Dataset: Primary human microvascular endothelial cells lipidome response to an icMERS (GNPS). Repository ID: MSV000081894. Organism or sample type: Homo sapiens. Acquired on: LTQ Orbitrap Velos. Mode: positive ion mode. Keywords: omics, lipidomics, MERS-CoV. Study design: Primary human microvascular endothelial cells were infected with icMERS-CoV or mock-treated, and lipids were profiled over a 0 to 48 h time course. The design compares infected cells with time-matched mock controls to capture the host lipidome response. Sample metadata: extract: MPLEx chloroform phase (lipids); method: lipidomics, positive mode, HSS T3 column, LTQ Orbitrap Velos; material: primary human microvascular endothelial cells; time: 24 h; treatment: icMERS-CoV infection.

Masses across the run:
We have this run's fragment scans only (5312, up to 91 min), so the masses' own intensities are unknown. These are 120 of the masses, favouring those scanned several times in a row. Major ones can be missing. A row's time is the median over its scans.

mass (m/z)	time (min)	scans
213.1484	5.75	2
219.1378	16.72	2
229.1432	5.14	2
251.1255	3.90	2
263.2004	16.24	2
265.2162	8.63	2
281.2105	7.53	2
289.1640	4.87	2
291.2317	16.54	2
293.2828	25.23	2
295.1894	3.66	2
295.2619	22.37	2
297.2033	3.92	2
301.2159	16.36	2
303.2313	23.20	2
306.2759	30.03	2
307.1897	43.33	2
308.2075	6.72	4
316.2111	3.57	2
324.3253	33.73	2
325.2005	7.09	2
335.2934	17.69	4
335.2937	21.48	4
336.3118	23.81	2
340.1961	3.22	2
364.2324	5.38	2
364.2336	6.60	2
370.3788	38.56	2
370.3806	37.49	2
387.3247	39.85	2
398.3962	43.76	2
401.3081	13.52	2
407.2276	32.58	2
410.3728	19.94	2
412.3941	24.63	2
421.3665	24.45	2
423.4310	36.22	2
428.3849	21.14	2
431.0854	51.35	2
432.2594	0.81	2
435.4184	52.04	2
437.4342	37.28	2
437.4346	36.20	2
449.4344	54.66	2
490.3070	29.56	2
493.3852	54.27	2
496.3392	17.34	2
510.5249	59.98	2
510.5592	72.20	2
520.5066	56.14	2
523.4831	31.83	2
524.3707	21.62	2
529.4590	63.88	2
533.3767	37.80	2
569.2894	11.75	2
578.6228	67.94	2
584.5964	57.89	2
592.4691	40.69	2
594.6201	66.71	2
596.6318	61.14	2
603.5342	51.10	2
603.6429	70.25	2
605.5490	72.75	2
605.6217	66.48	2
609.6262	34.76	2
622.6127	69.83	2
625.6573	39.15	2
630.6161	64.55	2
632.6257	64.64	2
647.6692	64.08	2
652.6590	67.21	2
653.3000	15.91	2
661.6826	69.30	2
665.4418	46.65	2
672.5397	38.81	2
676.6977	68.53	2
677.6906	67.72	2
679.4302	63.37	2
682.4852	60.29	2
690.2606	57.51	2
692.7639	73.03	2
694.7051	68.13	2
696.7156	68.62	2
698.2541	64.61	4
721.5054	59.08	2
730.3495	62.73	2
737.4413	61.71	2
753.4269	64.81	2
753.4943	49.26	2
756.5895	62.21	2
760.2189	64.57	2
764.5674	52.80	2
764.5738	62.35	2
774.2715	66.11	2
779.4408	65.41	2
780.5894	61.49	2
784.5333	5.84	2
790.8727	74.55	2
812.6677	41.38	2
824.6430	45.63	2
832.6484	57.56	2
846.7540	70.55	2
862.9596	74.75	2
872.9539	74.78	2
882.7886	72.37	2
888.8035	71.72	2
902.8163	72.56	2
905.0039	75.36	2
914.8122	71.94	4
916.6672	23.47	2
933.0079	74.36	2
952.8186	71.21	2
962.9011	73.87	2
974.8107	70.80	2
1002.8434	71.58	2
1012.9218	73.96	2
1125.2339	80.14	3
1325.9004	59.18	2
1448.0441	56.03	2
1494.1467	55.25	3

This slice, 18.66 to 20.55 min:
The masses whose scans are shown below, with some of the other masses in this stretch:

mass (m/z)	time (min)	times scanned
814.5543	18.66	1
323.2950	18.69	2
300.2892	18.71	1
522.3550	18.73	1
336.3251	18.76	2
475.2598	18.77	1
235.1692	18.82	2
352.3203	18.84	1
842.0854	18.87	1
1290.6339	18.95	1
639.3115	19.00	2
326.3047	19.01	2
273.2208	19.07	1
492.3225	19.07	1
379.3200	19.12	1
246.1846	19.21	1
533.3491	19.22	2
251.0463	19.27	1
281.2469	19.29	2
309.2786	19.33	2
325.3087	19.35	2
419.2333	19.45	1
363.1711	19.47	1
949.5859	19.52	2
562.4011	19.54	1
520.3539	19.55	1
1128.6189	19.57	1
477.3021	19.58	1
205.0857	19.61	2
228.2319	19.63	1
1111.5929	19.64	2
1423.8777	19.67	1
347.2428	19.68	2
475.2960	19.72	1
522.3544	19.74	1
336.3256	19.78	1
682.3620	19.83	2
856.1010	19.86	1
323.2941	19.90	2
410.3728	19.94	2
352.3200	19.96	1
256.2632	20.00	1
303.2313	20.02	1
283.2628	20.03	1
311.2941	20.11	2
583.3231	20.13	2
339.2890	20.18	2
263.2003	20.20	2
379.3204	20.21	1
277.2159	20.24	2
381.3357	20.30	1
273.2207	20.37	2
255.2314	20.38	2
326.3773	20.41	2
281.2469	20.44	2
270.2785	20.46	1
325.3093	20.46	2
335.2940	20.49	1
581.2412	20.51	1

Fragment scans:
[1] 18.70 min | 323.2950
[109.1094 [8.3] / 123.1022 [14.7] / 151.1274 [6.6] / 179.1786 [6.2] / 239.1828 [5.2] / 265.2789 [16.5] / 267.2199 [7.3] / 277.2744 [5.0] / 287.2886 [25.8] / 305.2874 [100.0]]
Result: Tentative composition C21H39O2+. This scan alone may not settle the call.

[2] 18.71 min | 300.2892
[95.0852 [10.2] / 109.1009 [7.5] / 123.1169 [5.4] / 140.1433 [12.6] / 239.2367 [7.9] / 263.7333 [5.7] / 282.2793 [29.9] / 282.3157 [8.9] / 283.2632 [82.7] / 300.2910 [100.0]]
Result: [M+H]+ of C18H37NO2; a weak lead is Palmitoylethanolamide, CCCCCCCCCCCCCCCC(=O)NCCO or something close to it.
Peak assignments:
m/z 95.0852 C7H11+
m/z 109.1009 C8H13+
m/z 123.1169 C9H15+
m/z 140.1433 C9H18N+
m/z 239.2367 C16H31O+ (loss of C2H7NO)
m/z 282.2793 C18H36NO+ (loss of H2O)
m/z 283.2632 C18H35O2+ (loss of NH3)
m/z 300.2910 C18H38NO2+ (precursor)

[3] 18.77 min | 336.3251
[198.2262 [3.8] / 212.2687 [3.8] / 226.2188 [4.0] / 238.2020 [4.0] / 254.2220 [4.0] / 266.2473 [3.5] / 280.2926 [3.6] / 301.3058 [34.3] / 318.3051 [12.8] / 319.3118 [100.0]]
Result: Tentative composition C22H42NO+. This scan alone may not settle the call. Some main peaks are unassigned, so the spectrum may be mixed.

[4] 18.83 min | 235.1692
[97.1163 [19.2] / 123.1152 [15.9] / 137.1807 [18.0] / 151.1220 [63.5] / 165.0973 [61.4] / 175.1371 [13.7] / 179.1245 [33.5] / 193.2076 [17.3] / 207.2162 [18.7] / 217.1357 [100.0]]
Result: Composition C15H23O2+; not identified further. This scan alone may not settle the call. Some main peaks are unassigned, so the spectrum may be mixed.

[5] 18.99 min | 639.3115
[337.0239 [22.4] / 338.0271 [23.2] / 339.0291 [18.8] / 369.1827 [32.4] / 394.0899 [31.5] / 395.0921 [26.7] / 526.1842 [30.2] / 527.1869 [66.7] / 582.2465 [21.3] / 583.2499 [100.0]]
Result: Losses from the precursor: C4H8 to 583.2499. No formula scored well. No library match.

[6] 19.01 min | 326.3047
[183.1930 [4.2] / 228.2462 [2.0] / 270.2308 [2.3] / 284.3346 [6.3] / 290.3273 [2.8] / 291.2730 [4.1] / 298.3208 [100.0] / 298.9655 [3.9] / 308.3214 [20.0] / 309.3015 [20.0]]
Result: Composition C20H40NO2+; not identified further. Some main peaks are unassigned, so the spectrum may be mixed.

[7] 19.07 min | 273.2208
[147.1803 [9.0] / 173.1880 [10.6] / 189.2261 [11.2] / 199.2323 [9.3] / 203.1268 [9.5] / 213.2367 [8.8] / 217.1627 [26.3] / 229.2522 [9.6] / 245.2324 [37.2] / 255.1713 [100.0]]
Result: Composition C19H29O+; not identified further. This scan alone may not settle the call. Some main peaks are unassigned, so the spectrum may be mixed.

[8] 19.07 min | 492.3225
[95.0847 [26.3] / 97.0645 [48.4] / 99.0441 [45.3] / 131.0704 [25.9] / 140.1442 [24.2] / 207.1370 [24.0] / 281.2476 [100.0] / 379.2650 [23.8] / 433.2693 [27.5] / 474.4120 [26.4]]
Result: Small ions: 131.0704 C6H11O3+, 99.0441 C5H7O2+. Formula candidates: C28H47NO4P+ 0.11. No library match.

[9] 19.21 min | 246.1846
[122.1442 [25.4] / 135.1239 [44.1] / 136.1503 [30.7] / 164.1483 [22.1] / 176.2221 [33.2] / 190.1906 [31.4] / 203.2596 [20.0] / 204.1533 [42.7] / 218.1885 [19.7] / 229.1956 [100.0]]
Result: Tentative composition C16H24NO+. Some main peaks are unassigned, so the spectrum may be mixed.

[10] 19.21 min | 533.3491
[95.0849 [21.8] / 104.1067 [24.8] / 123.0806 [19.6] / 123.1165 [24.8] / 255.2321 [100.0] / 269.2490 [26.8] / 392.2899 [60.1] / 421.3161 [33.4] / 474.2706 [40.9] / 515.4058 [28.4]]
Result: Small ions: 123.1165 C9H15+, 123.0806 C8H11O+, 104.1067 C5H14NO+, 95.0849 C7H11+. Commonly read as 104.1067 (choline), though other structures fit. No formula scored well. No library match.

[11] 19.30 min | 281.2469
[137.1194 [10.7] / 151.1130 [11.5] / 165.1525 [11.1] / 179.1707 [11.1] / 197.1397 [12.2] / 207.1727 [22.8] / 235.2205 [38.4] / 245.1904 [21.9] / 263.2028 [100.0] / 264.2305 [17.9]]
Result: Tentative composition C18H33O2+. This scan alone may not settle the call. Some main peaks are unassigned, so the spectrum may be mixed.

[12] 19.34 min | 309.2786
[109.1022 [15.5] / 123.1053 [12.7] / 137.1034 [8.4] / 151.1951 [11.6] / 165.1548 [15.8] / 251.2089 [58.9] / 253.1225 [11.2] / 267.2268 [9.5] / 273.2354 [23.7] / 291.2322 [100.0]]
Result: Composition C20H37O2+; not identified further. This scan alone may not settle the call. Some main peaks are unassigned, so the spectrum may be mixed.

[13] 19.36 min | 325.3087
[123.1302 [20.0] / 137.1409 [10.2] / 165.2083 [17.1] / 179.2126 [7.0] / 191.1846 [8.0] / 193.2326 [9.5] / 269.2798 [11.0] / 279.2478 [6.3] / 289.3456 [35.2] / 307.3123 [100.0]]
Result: Composition C21H41O2+; not identified further. This scan alone may not settle the call. Some main peaks are unassigned, so the spectrum may be mixed.

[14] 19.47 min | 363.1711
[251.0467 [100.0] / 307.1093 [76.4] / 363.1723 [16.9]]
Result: Tentative composition C20H28O4P+. Class: Organic phosphoric acids and derivatives.
Chance of each structure for C20H27O4P [M+H]+:
bis(4-tert-butylphenyl) hydrogen phosphate, CC(C)(C)c1ccc(OP(=O)(O)Oc2ccc(C(C)(C)C)cc2)cc1 (23%)
bis(2-tert-butylphenyl) hydrogen phosphate, CC(C)(C)c1ccccc1OP(=O)(O)Oc1ccccc1C(C)(C)C (8%)
not listed (69%)
Peak assignments:
m/z 251.0467 C12H12O4P+
m/z 307.1093 C16H20O4P+ (loss of C4H8)
m/z 363.1723 C20H28O4P+ (precursor)

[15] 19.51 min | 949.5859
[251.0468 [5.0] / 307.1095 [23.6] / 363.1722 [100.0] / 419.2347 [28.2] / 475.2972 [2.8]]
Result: Tentative composition C56H87O8P2+.
Peak assignments:
m/z 251.0468 C12H12O4P+
m/z 307.1095 C16H20O4P+
m/z 363.1722 C20H28O4P+
m/z 419.2347 C24H36O4P+

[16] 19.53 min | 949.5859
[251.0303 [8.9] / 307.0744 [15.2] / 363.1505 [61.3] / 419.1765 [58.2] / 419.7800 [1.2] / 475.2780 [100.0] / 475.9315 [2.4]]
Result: Tentative composition C56H87O8P2+. This scan alone may not settle the call.
Chance of each structure for C28H43O4P [2M+H]+:
bis(2,4-ditert-butylphenyl) hydrogen phosphate, CC(C)(C)c1ccc(OP(=O)(O)Oc2ccc(C(C)(C)C)cc2C(C)(C)C)c(C(C)(C)C)c1 (29%)
bis(2,6-ditert-butylphenyl) hydrogen phosphate, CC(C)(C)c1cccc(C(C)(C)C)c1OP(=O)(O)Oc1c(C(C)(C)C)cccc1C(C)(C)C (3%)
not listed (68%)

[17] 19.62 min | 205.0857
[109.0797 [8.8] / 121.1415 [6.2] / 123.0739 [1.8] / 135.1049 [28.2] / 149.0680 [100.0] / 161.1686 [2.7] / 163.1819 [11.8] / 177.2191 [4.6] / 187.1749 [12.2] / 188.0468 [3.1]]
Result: Tentative composition C12H13O3+. This scan alone may not settle the call. Some main peaks are unassigned, so the spectrum may be mixed.

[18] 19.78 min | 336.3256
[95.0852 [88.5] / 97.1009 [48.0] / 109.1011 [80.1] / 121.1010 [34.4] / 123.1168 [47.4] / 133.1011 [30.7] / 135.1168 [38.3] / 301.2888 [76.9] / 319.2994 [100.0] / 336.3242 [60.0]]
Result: Tentatively the lipid FA 22:2 amide (C22H41NO, [M+H]+).
Peak assignments:
m/z 95.0852 C7H11+
m/z 97.1009 C7H13+
m/z 109.1011 C8H13+
m/z 121.1010 C9H13+
m/z 123.1168 C9H15+
m/z 133.1011 C10H13+
m/z 135.1168 C10H15+
m/z 301.2888 C22H37+ (loss of H2O + NH3)
m/z 319.2994 C22H39O+ (loss of NH3)
m/z 336.3242 C22H42NO+ (precursor)

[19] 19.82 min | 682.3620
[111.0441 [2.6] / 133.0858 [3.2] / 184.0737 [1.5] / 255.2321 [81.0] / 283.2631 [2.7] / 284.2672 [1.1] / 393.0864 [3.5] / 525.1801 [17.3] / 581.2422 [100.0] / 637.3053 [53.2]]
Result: Losses from the precursor: C2H7N to 637.3053. Formula candidates: C31H56NO15+ 0.75. Under C31H56NO15+: fragment formulas: 637.3053 C29H49O15+, 581.2422 C25H41O15+, 525.1801 C21H33O15+, 255.2321 C16H31O2+. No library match.

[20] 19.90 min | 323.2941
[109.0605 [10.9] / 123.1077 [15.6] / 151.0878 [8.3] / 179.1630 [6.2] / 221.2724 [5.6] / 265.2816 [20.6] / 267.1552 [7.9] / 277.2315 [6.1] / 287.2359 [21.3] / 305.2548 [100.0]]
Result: Composition C21H39O2+; not identified further. This scan alone may not settle the call. Some main peaks are unassigned, so the spectrum may be mixed.

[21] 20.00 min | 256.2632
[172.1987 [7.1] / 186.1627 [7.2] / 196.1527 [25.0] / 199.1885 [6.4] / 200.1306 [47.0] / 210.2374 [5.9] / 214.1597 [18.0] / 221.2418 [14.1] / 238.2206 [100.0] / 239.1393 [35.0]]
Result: Tentative composition C16H34NO+. Some main peaks are unassigned, so the spectrum may be mixed.

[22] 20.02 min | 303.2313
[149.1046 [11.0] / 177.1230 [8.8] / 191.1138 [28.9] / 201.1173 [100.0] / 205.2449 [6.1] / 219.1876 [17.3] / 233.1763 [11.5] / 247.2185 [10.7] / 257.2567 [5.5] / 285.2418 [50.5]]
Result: Tentative composition C20H31O2+. This scan alone may not settle the call. Some main peaks are unassigned, so the spectrum may be mixed.

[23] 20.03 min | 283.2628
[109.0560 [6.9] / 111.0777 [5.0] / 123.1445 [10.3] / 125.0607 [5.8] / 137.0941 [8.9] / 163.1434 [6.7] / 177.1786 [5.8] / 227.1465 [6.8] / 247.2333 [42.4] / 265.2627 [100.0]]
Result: Tentative composition C18H35O2+. Some main peaks are unassigned, so the spectrum may be mixed.

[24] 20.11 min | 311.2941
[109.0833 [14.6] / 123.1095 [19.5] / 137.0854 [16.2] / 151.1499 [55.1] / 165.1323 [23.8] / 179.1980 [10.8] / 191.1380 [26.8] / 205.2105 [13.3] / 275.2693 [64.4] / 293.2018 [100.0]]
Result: Tentative composition C20H39O2+. This scan alone may not settle the call. Some main peaks are unassigned, so the spectrum may be mixed.

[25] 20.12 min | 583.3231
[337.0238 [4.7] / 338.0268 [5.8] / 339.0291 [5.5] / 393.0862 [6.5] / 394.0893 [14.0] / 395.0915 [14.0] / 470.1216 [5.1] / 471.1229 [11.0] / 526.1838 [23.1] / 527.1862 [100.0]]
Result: Composition C32H48NaO8+; not identified further. This scan alone may not settle the call.

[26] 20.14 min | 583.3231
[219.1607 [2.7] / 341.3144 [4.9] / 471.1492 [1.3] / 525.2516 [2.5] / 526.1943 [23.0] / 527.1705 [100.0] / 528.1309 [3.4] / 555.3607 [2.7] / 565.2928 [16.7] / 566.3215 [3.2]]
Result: Composition C32H48NaO8+; not identified further. This scan alone may not settle the call. Some main peaks are unassigned, so the spectrum may be mixed.

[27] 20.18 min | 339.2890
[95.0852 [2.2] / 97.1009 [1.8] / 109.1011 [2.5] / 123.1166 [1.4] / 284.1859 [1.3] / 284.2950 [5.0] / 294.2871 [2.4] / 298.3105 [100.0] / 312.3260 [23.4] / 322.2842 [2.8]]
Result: Composition C21H39O3+; not identified further. This scan alone may not settle the call. Some main peaks are unassigned, so the spectrum may be mixed.

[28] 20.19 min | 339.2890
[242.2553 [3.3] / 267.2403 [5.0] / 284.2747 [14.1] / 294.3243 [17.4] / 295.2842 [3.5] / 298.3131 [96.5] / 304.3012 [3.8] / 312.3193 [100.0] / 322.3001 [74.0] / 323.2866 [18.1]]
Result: Composition C21H39O3+; not identified further. This scan alone may not settle the call. Some main peaks are unassigned, so the spectrum may be mixed.

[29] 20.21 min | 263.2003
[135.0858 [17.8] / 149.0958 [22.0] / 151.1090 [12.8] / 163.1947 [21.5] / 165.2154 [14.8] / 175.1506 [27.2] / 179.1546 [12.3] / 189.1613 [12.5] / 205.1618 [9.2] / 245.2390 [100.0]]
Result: Composition C17H27O2+; not identified further. This scan alone may not settle the call. Some main peaks are unassigned, so the spectrum may be mixed.

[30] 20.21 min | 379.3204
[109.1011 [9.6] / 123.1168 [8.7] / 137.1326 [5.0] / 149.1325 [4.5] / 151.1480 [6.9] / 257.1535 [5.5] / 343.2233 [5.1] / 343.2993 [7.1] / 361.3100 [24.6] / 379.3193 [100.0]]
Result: Composition C24H43O3+; not identified further.
Peak assignments:
m/z 109.1011 C8H13+
m/z 123.1168 C9H15+
m/z 137.1326 C10H17+
m/z 149.1325 C11H17+
m/z 151.1480 C11H19+
m/z 343.2993 C24H39O+ (loss of 2 H2O)
m/z 361.3100 C24H41O2+ (loss of H2O)
m/z 379.3193 C24H43O3+ (precursor)

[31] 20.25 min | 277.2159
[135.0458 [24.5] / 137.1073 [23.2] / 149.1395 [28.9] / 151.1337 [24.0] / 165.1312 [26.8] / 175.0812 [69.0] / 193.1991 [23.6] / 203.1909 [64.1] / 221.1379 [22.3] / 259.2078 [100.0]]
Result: Composition C18H29O2+; not identified further. This scan alone may not settle the call. Some main peaks are unassigned, so the spectrum may be mixed.

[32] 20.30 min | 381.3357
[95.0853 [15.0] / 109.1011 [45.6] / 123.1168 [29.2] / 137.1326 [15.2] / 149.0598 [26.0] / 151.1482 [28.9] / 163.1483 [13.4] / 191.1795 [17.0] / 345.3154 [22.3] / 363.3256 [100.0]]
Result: C24H45O3+; most likely C24H44O3 as [M+H]+. No structure assigned.
Peak assignments:
m/z 95.0853 C7H11+
m/z 109.1011 C8H13+
m/z 123.1168 C9H15+
m/z 137.1326 C10H17+
m/z 151.1482 C11H19+
m/z 163.1483 C12H19+
m/z 191.1795 C14H23+
m/z 345.3154 C24H41O+ (loss of 2 H2O)
m/z 363.3256 C24H43O2+ (loss of H2O)

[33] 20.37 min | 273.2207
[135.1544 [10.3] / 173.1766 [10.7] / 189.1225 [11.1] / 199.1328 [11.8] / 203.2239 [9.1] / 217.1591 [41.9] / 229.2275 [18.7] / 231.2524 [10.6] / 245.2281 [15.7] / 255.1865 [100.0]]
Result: Composition C19H29O+; not identified further. This scan alone may not settle the call. Some main peaks are unassigned, so the spectrum may be mixed.

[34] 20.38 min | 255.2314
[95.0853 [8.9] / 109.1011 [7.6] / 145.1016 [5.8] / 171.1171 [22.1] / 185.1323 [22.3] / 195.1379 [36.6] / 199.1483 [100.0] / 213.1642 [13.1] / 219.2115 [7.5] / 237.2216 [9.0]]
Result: Small ions: 109.1011 C8H13+, 95.0853 C7H11+. No formula scored well. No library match.

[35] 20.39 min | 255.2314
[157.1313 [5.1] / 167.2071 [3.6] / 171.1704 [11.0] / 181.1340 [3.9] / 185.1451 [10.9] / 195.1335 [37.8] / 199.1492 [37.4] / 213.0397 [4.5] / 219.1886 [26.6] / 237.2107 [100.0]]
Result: Tentative composition C16H31O2+. Some main peaks are unassigned, so the spectrum may be mixed.

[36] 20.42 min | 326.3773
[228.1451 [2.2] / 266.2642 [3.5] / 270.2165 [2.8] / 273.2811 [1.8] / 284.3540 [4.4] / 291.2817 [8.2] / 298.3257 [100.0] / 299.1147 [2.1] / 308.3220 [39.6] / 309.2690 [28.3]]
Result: Tentative composition C22H48N+. Some main peaks are unassigned, so the spectrum may be mixed.

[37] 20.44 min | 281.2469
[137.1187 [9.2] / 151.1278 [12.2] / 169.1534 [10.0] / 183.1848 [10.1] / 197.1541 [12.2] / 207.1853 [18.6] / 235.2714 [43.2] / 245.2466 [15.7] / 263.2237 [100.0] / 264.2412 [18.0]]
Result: Tentative composition C18H33O2+. Some main peaks are unassigned, so the spectrum may be mixed.

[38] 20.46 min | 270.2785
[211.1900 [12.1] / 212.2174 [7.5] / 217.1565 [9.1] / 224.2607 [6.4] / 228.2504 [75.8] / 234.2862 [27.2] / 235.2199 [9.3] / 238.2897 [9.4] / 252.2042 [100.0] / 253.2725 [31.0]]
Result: Tentative composition C17H36NO+. Some main peaks are unassigned, so the spectrum may be mixed.

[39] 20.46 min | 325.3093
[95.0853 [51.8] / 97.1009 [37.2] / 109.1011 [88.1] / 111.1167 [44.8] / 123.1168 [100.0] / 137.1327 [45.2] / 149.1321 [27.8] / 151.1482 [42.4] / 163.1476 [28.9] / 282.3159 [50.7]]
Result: C21H41O2+; most likely C21H40O2 as [M+H]+. No structure assigned.
Peak assignments:
m/z 95.0853 C7H11+
m/z 97.1009 C7H13+
m/z 109.1011 C8H13+
m/z 111.1167 C8H15+
m/z 123.1168 C9H15+
m/z 137.1327 C10H17+
m/z 149.1321 C11H17+
m/z 151.1482 C11H19+
m/z 163.1476 C12H19+

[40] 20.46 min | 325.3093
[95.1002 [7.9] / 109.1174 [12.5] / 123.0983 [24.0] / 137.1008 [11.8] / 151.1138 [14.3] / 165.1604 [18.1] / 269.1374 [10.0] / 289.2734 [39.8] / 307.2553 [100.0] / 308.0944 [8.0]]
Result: Composition C21H41O2+; not identified further. This scan alone may not settle the call. Some main peaks are unassigned, so the spectrum may be mixed.

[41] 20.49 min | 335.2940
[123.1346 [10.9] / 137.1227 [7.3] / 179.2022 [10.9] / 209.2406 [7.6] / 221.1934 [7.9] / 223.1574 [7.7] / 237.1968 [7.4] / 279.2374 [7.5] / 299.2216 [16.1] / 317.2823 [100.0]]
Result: Tentative composition C22H39O2+.
Peak assignments:
m/z 317.2823 C22H37O+ (loss of H2O)

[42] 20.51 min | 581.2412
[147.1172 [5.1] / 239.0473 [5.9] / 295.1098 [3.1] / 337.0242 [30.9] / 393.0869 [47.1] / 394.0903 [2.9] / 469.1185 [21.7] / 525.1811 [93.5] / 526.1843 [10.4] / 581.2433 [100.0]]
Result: Losses from the precursor: C4H8 to 525.1811. Small ions: 147.1172 C11H15+. No formula scored well. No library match.

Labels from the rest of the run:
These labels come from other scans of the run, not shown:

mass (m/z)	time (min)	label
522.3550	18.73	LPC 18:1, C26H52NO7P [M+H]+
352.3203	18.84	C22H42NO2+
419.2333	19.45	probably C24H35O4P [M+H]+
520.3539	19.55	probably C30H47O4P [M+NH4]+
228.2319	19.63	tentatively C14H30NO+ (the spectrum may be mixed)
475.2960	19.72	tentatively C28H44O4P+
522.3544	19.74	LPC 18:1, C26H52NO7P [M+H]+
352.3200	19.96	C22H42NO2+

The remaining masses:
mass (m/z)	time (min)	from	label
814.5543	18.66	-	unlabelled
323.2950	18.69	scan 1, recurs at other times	tentatively C21H39O2+ (perhaps background, or a peak's tail)
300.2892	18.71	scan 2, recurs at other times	tentatively Palmitoylethanolamide or an isomer, C18H37NO2 [M+H]+ (perhaps background, or a peak's tail)
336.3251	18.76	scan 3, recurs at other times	tentatively C22H42NO+ (the spectrum may be mixed) (perhaps background, or a peak's tail)
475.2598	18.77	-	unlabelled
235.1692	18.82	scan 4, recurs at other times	probably C15H23O2+ (the spectrum may be mixed) (perhaps background, or a peak's tail)
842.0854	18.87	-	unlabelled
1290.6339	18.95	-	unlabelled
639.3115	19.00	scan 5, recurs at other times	unlabelled (perhaps background, or a peak's tail)
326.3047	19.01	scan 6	probably C20H40NO2+ (the spectrum may be mixed)
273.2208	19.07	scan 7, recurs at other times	probably C19H29O+ (the spectrum may be mixed) (perhaps background, or a peak's tail)
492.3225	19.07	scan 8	unlabelled
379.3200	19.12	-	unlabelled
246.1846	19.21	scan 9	tentatively C16H24NO+ (the spectrum may be mixed)
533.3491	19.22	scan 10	unlabelled
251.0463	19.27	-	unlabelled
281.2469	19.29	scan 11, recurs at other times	tentatively C18H33O2+ (the spectrum may be mixed) (perhaps background, or a peak's tail)
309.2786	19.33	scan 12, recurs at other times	probably C20H37O2+ (the spectrum may be mixed) (perhaps background, or a peak's tail)
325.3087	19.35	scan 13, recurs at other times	probably C21H41O2+ (the spectrum may be mixed) (perhaps background, or a peak's tail)
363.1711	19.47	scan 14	tentatively C20H28O4P+
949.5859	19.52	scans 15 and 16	tentatively C56H87O8P2+
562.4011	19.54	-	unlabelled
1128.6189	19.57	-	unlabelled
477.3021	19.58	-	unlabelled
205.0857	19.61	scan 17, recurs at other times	tentatively C12H13O3+ (the spectrum may be mixed) (perhaps background, or a peak's tail)
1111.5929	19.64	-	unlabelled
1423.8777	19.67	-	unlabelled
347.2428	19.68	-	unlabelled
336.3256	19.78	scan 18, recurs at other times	tentatively FA 22:2 amide, C22H41NO [M+H]+, usually a lab contaminant (perhaps background, or a peak's tail)
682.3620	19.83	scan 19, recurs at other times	unlabelled (perhaps background, or a peak's tail)
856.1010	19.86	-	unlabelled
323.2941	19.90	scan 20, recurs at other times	probably C21H39O2+ (the spectrum may be mixed) (perhaps background, or a peak's tail)
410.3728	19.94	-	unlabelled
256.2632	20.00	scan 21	tentatively C16H34NO+ (the spectrum may be mixed)
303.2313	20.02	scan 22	tentatively C20H31O2+ (the spectrum may be mixed)
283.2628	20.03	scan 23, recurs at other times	tentatively C18H35O2+ (the spectrum may be mixed) (perhaps background, or a peak's tail)
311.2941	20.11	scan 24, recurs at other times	tentatively C20H39O2+ (the spectrum may be mixed) (perhaps background, or a peak's tail)
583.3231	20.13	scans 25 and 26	probably C32H48NaO8+
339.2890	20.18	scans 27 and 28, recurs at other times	probably C21H39O3+ (the spectrum may be mixed) (perhaps background, or a peak's tail)
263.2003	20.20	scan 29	probably C17H27O2+ (the spectrum may be mixed)
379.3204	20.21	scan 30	C24H43O3+
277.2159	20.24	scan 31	probably C18H29O2+ (the spectrum may be mixed)
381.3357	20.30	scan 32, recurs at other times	probably C24H44O3 [M+H]+ (perhaps background, or a peak's tail)
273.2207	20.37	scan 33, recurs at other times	probably C19H29O+ (the spectrum may be mixed) (perhaps background, or a peak's tail)
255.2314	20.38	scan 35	tentatively C16H31O2+ (the spectrum may be mixed)
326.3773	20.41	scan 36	tentatively C22H48N+ (the spectrum may be mixed)
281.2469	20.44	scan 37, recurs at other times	tentatively C18H33O2+ (the spectrum may be mixed) (perhaps background, or a peak's tail)
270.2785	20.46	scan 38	tentatively C17H36NO+ (the spectrum may be mixed)
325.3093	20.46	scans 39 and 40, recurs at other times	probably C21H40O2 [M+H]+ (perhaps background, or a peak's tail)
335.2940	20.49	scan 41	tentatively C22H39O2+
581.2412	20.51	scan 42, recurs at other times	unlabelled (perhaps background, or a peak's tail)